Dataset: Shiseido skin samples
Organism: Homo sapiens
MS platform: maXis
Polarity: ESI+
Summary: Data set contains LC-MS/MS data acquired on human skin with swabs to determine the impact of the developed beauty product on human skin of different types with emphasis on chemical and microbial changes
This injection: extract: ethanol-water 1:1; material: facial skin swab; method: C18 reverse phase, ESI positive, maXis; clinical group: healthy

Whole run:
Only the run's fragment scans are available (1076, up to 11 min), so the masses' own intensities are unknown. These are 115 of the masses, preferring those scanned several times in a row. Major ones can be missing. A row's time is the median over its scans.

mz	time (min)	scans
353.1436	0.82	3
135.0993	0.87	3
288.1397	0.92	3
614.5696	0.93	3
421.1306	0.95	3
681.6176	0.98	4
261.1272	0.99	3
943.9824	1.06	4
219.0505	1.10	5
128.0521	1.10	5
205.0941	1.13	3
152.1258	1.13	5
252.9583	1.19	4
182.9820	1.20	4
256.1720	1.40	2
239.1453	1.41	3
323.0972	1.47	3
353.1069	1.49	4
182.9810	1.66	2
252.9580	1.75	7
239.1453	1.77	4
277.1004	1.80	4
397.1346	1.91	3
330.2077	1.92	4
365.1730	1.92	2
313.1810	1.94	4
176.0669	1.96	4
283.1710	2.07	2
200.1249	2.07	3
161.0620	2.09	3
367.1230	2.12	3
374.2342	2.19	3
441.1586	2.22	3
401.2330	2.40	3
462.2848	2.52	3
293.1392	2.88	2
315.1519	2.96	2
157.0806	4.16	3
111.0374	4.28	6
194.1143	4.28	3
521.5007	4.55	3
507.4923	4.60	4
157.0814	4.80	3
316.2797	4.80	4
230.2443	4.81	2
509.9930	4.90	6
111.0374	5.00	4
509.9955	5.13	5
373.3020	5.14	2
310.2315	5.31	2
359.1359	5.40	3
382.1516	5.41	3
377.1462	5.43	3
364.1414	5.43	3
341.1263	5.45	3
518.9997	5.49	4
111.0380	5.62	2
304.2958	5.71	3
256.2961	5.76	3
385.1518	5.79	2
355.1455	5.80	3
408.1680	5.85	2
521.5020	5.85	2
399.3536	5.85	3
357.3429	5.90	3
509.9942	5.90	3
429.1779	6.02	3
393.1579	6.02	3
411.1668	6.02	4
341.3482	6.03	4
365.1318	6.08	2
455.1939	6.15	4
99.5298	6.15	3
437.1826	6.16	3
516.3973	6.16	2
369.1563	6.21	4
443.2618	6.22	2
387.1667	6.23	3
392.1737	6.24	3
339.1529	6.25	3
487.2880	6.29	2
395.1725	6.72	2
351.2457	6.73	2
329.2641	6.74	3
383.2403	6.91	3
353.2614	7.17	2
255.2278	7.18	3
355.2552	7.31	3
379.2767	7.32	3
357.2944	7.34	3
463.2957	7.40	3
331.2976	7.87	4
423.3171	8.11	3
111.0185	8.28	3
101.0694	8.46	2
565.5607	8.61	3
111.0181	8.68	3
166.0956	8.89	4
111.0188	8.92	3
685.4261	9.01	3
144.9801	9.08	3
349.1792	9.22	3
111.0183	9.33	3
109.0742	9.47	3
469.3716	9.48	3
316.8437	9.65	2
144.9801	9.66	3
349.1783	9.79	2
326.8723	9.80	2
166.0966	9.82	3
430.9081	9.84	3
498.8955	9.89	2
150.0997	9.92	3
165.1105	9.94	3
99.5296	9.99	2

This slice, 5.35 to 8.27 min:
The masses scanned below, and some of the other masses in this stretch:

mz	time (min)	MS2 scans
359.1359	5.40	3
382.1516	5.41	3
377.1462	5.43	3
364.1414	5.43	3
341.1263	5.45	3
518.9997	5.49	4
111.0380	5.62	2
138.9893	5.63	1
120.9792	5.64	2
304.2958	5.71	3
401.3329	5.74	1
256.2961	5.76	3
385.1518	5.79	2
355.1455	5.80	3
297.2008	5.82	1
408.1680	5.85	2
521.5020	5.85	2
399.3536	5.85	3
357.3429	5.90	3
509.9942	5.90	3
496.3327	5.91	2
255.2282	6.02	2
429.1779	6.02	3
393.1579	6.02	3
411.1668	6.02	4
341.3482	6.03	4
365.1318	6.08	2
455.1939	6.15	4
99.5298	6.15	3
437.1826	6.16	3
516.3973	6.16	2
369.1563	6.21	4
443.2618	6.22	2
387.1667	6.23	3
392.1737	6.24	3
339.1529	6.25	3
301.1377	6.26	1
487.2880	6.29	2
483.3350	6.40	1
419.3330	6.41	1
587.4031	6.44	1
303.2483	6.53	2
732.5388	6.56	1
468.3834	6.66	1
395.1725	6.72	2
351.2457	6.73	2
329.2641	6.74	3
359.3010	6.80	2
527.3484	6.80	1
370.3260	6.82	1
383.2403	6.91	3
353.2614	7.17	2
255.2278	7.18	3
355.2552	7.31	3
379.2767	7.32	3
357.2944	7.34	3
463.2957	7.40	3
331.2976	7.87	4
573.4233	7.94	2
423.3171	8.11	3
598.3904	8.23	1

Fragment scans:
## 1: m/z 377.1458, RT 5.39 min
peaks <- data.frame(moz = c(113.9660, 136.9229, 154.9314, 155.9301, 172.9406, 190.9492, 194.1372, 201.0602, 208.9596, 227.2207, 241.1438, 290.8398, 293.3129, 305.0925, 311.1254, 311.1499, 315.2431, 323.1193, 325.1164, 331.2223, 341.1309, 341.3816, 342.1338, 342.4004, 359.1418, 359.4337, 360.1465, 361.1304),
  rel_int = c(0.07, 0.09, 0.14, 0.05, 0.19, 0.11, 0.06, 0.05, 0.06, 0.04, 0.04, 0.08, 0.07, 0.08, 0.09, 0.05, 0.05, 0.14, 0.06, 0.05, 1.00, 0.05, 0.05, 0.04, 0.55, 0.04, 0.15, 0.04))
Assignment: Ion formula probably C22H21N2O4+. A better scan would help confirm this. Estimated probability 0.69.
Chance of each structure for C22H20N2O4 [M+H]+:
2,5-bis(4-methylanilino)terephthalic acid, Cc1ccc(Nc2cc(C(=O)O)c(Nc3ccc(C)cc3)cc2C(=O)O)cc1: 24%
2,5-bis(2-methylanilino)terephthalic acid, Cc1ccccc1Nc1cc(C(=O)O)c(Nc2ccccc2C)cc1C(=O)O: 6%
not listed: 70%
Peak assignments:
m/z 359.1418 C22H19N2O3+ (loss of H2O)
m/z 341.1309 C22H17N2O2+ (loss of 2 H2O)
m/z 325.1164 C18H17N2O4+ (loss of C4H4)
m/z 323.1193 C22H15N2O+ (loss of 3 H2O)
m/z 311.1254 C19H19O4+ (loss of C3H2N2)
m/z 305.0925 C18H13N2O3+ (loss of C4H8O)

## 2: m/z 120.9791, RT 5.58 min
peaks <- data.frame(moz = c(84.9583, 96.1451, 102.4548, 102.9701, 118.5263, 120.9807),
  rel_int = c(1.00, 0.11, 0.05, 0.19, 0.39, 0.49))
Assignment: Reads as inorganic or metal-containing ion. A better scan would help confirm this. Estimated probability 0.77.

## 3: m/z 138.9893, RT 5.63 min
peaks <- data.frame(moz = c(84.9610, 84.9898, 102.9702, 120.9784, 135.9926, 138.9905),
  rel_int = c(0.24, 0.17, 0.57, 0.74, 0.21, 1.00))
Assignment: Reads as inorganic or metal-containing ion. Estimated probability 0.80.

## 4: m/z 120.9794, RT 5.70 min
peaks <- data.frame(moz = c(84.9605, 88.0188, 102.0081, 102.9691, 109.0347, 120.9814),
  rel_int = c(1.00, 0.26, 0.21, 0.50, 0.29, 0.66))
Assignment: Reads as inorganic or metal-containing ion. Estimated probability 0.80.

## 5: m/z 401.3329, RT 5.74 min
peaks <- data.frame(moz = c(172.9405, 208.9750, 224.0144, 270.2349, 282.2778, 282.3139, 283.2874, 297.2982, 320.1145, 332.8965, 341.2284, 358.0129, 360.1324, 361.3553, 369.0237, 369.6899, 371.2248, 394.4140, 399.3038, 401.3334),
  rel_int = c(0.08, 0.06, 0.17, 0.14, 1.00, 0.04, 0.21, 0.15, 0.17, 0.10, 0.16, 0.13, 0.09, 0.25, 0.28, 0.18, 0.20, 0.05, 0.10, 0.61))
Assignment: Ion formula probably C22H45N2O4+. A better scan would help confirm this.

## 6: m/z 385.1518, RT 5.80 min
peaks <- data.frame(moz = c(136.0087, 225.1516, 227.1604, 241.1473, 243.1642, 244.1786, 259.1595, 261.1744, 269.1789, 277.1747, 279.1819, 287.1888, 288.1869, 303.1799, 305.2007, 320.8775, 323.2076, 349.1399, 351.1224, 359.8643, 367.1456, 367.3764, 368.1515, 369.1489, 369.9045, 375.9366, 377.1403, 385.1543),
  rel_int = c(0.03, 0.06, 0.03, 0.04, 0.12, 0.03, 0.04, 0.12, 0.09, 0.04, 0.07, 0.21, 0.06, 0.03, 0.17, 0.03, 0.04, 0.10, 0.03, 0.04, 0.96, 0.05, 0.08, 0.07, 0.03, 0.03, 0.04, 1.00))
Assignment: Ranked ion formulas (unconfirmed): C17H26N2O6P+, score 0.11. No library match.

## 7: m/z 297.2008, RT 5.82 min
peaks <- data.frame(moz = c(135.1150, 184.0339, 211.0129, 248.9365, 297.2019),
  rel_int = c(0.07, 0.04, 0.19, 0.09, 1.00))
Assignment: The ion is C15H30NaO4+. Another ion of the same compound would help confirm this.

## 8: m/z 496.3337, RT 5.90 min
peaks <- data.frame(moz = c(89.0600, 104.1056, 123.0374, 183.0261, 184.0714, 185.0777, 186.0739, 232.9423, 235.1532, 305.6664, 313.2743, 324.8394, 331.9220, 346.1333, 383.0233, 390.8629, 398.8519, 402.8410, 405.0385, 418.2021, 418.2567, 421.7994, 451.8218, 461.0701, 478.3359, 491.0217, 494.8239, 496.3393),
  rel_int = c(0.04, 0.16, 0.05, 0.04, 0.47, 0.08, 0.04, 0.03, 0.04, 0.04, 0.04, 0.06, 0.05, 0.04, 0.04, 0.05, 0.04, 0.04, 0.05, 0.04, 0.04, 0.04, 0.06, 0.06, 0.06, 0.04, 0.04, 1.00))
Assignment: The ion is C24H51NO7P+. A better scan would help confirm this. Estimated probability 0.95.
Peak assignments:
m/z 496.3393 C24H51NO7P+ (precursor)
m/z 313.2743 C19H37O3+ (loss of C5H14NO4P)
m/z 184.0714 C5H15NO4P+
m/z 104.1056 C5H14NO+

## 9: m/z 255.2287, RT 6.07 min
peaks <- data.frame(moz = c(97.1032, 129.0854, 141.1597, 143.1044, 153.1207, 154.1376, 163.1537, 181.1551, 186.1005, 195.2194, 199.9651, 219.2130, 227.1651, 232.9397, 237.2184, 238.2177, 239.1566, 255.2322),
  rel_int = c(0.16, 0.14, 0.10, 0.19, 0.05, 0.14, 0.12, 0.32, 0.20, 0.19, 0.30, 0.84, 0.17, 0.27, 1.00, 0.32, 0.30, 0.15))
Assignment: Losses from the precursor: H2O to 237.2184. Formula: undetermined. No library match.

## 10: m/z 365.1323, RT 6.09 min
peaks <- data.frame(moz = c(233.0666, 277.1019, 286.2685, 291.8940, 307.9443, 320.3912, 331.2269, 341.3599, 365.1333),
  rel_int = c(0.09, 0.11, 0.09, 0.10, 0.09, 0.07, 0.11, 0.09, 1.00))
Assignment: Ion formula probably C20H22NaO5+. Another ion of the same compound would help confirm this.

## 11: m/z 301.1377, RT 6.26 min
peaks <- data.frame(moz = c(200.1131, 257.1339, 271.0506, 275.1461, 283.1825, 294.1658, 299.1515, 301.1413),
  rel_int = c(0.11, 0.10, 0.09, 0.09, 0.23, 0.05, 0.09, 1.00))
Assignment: Ion formula probably C16H22NaO4+. Another ion of the same compound would help confirm this.

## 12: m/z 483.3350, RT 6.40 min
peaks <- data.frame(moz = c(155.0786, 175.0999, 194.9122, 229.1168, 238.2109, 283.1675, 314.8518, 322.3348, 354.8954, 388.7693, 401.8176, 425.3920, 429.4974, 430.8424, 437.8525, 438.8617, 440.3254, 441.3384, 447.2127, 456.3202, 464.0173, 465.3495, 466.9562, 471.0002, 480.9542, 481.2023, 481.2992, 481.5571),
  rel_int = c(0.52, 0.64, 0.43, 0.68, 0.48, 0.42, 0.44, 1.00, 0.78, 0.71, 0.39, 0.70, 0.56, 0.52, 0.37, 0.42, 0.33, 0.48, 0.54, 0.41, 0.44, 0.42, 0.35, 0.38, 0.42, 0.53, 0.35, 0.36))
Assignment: Losses from the precursor: HCN to 456.3202, HNCO to 440.3254. Formula: undetermined. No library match.

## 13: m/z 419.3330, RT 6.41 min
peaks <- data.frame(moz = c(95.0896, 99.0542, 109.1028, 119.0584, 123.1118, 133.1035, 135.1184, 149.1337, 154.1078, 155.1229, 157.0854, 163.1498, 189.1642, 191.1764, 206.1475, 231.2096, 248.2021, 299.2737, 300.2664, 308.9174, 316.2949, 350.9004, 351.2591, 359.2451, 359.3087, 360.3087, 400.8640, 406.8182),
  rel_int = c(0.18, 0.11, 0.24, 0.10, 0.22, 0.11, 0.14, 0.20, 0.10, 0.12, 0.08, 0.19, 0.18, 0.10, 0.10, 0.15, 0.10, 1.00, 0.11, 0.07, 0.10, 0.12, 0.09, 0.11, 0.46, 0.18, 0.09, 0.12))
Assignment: Losses from the precursor: C2H4O2 to 359.3087. Low-mass fragments fit 163.1498 C12H19+, 149.1337 C11H17+, 135.1184 C10H15+, 109.1028 C8H13+. Formula: undetermined. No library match.

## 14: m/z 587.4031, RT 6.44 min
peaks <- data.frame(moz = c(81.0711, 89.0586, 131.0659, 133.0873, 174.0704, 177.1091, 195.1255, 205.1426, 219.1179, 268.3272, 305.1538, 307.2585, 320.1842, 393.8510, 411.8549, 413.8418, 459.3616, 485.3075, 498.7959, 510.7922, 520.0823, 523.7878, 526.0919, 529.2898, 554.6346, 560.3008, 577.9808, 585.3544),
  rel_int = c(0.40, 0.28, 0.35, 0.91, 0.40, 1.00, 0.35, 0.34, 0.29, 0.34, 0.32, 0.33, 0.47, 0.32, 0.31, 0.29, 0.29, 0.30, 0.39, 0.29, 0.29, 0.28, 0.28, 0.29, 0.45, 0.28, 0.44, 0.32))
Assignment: Low-mass fragments fit 89.0586 C4H9O2+, 81.0711 C6H9+. Possible markers: 89.0586 (polyethylene glycol unit). Formula: undetermined. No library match.

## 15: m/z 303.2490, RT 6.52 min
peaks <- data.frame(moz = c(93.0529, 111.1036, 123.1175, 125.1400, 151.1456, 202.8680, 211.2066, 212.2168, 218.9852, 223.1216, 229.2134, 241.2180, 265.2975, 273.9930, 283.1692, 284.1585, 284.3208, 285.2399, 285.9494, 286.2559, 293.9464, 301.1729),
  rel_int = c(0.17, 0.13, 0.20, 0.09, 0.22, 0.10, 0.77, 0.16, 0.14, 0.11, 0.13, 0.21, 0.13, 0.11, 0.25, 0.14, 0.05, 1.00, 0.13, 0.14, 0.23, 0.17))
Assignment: Losses from the precursor: H2O to 285.2399. Low-mass fragments fit 93.0529 C3H9O3+. Formula: undetermined. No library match.

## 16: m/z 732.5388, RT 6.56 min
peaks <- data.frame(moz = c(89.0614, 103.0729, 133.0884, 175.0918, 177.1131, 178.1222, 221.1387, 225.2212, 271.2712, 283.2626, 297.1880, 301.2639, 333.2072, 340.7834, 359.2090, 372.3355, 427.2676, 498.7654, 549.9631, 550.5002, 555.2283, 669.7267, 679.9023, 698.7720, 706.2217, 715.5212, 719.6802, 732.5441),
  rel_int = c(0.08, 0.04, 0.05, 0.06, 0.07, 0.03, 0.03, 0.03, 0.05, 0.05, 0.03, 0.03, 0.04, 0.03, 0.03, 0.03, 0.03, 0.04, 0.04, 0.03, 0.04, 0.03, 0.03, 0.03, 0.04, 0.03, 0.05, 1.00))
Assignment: Ion formula probably C36H78NO13+. A better scan would help confirm this.

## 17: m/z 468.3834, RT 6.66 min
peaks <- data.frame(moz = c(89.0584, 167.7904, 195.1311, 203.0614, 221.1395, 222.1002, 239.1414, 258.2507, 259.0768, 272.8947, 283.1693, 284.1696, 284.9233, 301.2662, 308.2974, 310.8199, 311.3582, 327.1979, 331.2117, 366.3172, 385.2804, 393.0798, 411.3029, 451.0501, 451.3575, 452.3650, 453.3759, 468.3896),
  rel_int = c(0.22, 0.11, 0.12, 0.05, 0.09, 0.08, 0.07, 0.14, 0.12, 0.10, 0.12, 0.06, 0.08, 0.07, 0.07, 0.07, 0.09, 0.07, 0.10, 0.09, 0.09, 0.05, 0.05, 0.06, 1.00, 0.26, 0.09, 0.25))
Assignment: Losses from the precursor: NH3 to 451.3575. Ranked ion formulas (unconfirmed): C31H50NO2+, score 0.78. Assuming C31H50NO2+: assigned product ions: 451.3575 C31H47O2+, 366.3172 C26H40N+, 308.2974 C20H38NO+, 283.1693 C19H23O2+, 239.1414 C17H19O+. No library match.

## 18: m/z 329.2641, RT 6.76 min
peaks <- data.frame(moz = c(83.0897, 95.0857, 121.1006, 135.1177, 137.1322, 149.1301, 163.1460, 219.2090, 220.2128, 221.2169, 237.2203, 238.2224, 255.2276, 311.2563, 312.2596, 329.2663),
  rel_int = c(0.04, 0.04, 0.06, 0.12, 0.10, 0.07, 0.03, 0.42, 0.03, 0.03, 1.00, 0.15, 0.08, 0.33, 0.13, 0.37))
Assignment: Losses from the precursor: H2O to 311.2563. Formula: undetermined. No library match.

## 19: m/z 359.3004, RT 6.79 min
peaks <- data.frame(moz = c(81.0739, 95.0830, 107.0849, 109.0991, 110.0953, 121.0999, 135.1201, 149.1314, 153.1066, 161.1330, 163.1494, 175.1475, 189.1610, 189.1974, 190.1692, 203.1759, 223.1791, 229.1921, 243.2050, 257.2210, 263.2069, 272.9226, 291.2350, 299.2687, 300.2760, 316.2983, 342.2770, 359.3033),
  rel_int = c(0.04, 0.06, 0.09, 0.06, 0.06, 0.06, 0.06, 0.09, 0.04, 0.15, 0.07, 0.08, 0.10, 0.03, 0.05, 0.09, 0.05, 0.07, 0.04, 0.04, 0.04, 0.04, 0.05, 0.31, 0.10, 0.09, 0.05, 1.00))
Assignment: Losses from the precursor: C5H8 to 291.2350. Low-mass fragments fit 163.1494 C12H19+. Ranked ion formulas (unconfirmed): C18H39N4O3+, score 0.21. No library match.

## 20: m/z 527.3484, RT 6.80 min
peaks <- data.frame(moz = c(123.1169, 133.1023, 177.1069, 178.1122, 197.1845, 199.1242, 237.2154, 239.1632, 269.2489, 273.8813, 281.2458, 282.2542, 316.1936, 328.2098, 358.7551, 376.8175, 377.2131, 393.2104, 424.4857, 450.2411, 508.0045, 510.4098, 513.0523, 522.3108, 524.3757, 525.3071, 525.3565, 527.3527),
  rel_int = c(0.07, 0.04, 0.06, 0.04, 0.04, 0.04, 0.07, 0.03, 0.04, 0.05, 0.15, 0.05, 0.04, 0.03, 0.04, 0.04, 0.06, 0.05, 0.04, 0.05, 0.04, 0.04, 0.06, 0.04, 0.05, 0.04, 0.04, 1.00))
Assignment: Formula: undetermined. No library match.

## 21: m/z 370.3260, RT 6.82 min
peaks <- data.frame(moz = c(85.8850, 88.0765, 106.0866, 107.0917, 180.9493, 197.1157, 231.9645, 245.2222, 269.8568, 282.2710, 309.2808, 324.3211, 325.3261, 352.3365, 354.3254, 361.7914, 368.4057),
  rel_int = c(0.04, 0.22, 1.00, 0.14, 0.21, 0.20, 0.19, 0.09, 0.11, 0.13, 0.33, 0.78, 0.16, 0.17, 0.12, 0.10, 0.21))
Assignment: Losses from the precursor: CH2O2 to 324.3211. Low-mass fragments fit 106.0866 C4H12NO2+, 88.0765 C4H10NO+. Formula: undetermined. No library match.

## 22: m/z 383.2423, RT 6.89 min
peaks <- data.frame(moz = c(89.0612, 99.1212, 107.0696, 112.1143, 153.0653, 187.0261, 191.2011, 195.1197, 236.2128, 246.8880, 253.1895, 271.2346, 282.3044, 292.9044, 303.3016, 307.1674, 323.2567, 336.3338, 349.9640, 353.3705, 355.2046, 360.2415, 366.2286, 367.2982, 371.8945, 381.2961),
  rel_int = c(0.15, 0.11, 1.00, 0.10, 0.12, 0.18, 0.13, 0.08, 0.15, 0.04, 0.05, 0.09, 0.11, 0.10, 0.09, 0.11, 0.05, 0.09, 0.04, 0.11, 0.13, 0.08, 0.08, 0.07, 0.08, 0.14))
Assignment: [M+H]+ of C18H38O6S; a weak lead is 2-(2-tetradecoxyethoxy)ethyl hydrogen sulfate, CCCCCCCCCCCCCCOCCOCCOS(=O)(=O)O or something close to it. Estimated probability 0.62. Likely class: Organic sulfuric acids and derivatives. A better scan would help confirm this.
Peak assignments:
m/z 195.1197 C12H19S+
m/z 107.0696 C4H11O3+
m/z 89.0612 C4H9O2+

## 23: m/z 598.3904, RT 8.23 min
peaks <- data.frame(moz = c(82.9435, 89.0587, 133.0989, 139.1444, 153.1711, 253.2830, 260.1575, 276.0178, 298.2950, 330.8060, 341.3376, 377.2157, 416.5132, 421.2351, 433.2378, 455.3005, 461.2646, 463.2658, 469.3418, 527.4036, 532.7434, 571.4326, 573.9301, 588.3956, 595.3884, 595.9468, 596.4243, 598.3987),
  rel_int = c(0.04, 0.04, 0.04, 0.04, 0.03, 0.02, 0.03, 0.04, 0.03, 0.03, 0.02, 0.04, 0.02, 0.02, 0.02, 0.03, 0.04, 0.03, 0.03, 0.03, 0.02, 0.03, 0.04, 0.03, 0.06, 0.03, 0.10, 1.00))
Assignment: Low-mass fragments fit 89.0587 C4H9O2+. Possible markers: 89.0587 (polyethylene glycol unit). Formula: undetermined. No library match.

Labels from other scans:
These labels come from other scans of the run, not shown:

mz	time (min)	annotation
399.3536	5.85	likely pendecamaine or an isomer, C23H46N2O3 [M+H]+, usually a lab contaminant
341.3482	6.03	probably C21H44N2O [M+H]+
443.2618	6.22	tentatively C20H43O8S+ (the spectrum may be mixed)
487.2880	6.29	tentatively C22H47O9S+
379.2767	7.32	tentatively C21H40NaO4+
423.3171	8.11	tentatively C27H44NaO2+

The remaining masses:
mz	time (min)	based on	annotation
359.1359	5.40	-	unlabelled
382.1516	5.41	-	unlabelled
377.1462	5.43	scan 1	tentatively C22H21N2O4+
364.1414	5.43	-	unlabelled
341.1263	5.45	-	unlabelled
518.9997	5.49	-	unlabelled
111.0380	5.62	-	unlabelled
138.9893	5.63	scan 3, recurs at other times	probably an inorganic or metal-containing ion (perhaps background, or a peak's tail)
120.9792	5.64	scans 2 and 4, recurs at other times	probably an inorganic or metal-containing ion (perhaps background, or a peak's tail)
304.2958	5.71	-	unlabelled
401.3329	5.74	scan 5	tentatively C22H45N2O4+
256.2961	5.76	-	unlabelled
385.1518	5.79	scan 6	unlabelled
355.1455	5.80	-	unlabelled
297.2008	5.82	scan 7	probably C15H30NaO4+
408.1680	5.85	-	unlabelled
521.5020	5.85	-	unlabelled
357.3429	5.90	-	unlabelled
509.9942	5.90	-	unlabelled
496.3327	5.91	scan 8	probably C24H51NO7P+
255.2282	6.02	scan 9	unlabelled
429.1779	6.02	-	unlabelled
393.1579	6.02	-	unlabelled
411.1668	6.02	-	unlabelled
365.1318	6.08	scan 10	tentatively C20H22NaO5+
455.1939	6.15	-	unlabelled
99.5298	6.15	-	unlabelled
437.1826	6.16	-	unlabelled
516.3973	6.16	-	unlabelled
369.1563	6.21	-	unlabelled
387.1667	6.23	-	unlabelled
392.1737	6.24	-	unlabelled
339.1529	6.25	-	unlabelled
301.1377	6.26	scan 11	tentatively C16H22NaO4+
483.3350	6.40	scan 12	unlabelled
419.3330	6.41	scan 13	unlabelled
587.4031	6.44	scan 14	unlabelled
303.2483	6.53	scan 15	unlabelled
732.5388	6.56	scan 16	tentatively C36H78NO13+
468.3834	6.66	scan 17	unlabelled
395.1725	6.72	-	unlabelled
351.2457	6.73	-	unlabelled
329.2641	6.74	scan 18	unlabelled
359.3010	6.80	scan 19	unlabelled
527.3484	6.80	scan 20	unlabelled
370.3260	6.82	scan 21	unlabelled
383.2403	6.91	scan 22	tentatively 2-(2-tetradecoxyethoxy)ethyl hydrogen sulfate or an isomer, C18H38O6S [M+H]+, usually a lab contaminant
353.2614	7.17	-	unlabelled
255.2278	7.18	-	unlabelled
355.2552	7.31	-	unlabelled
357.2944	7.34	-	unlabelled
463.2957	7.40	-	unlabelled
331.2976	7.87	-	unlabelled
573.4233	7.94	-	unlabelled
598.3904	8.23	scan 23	unlabelled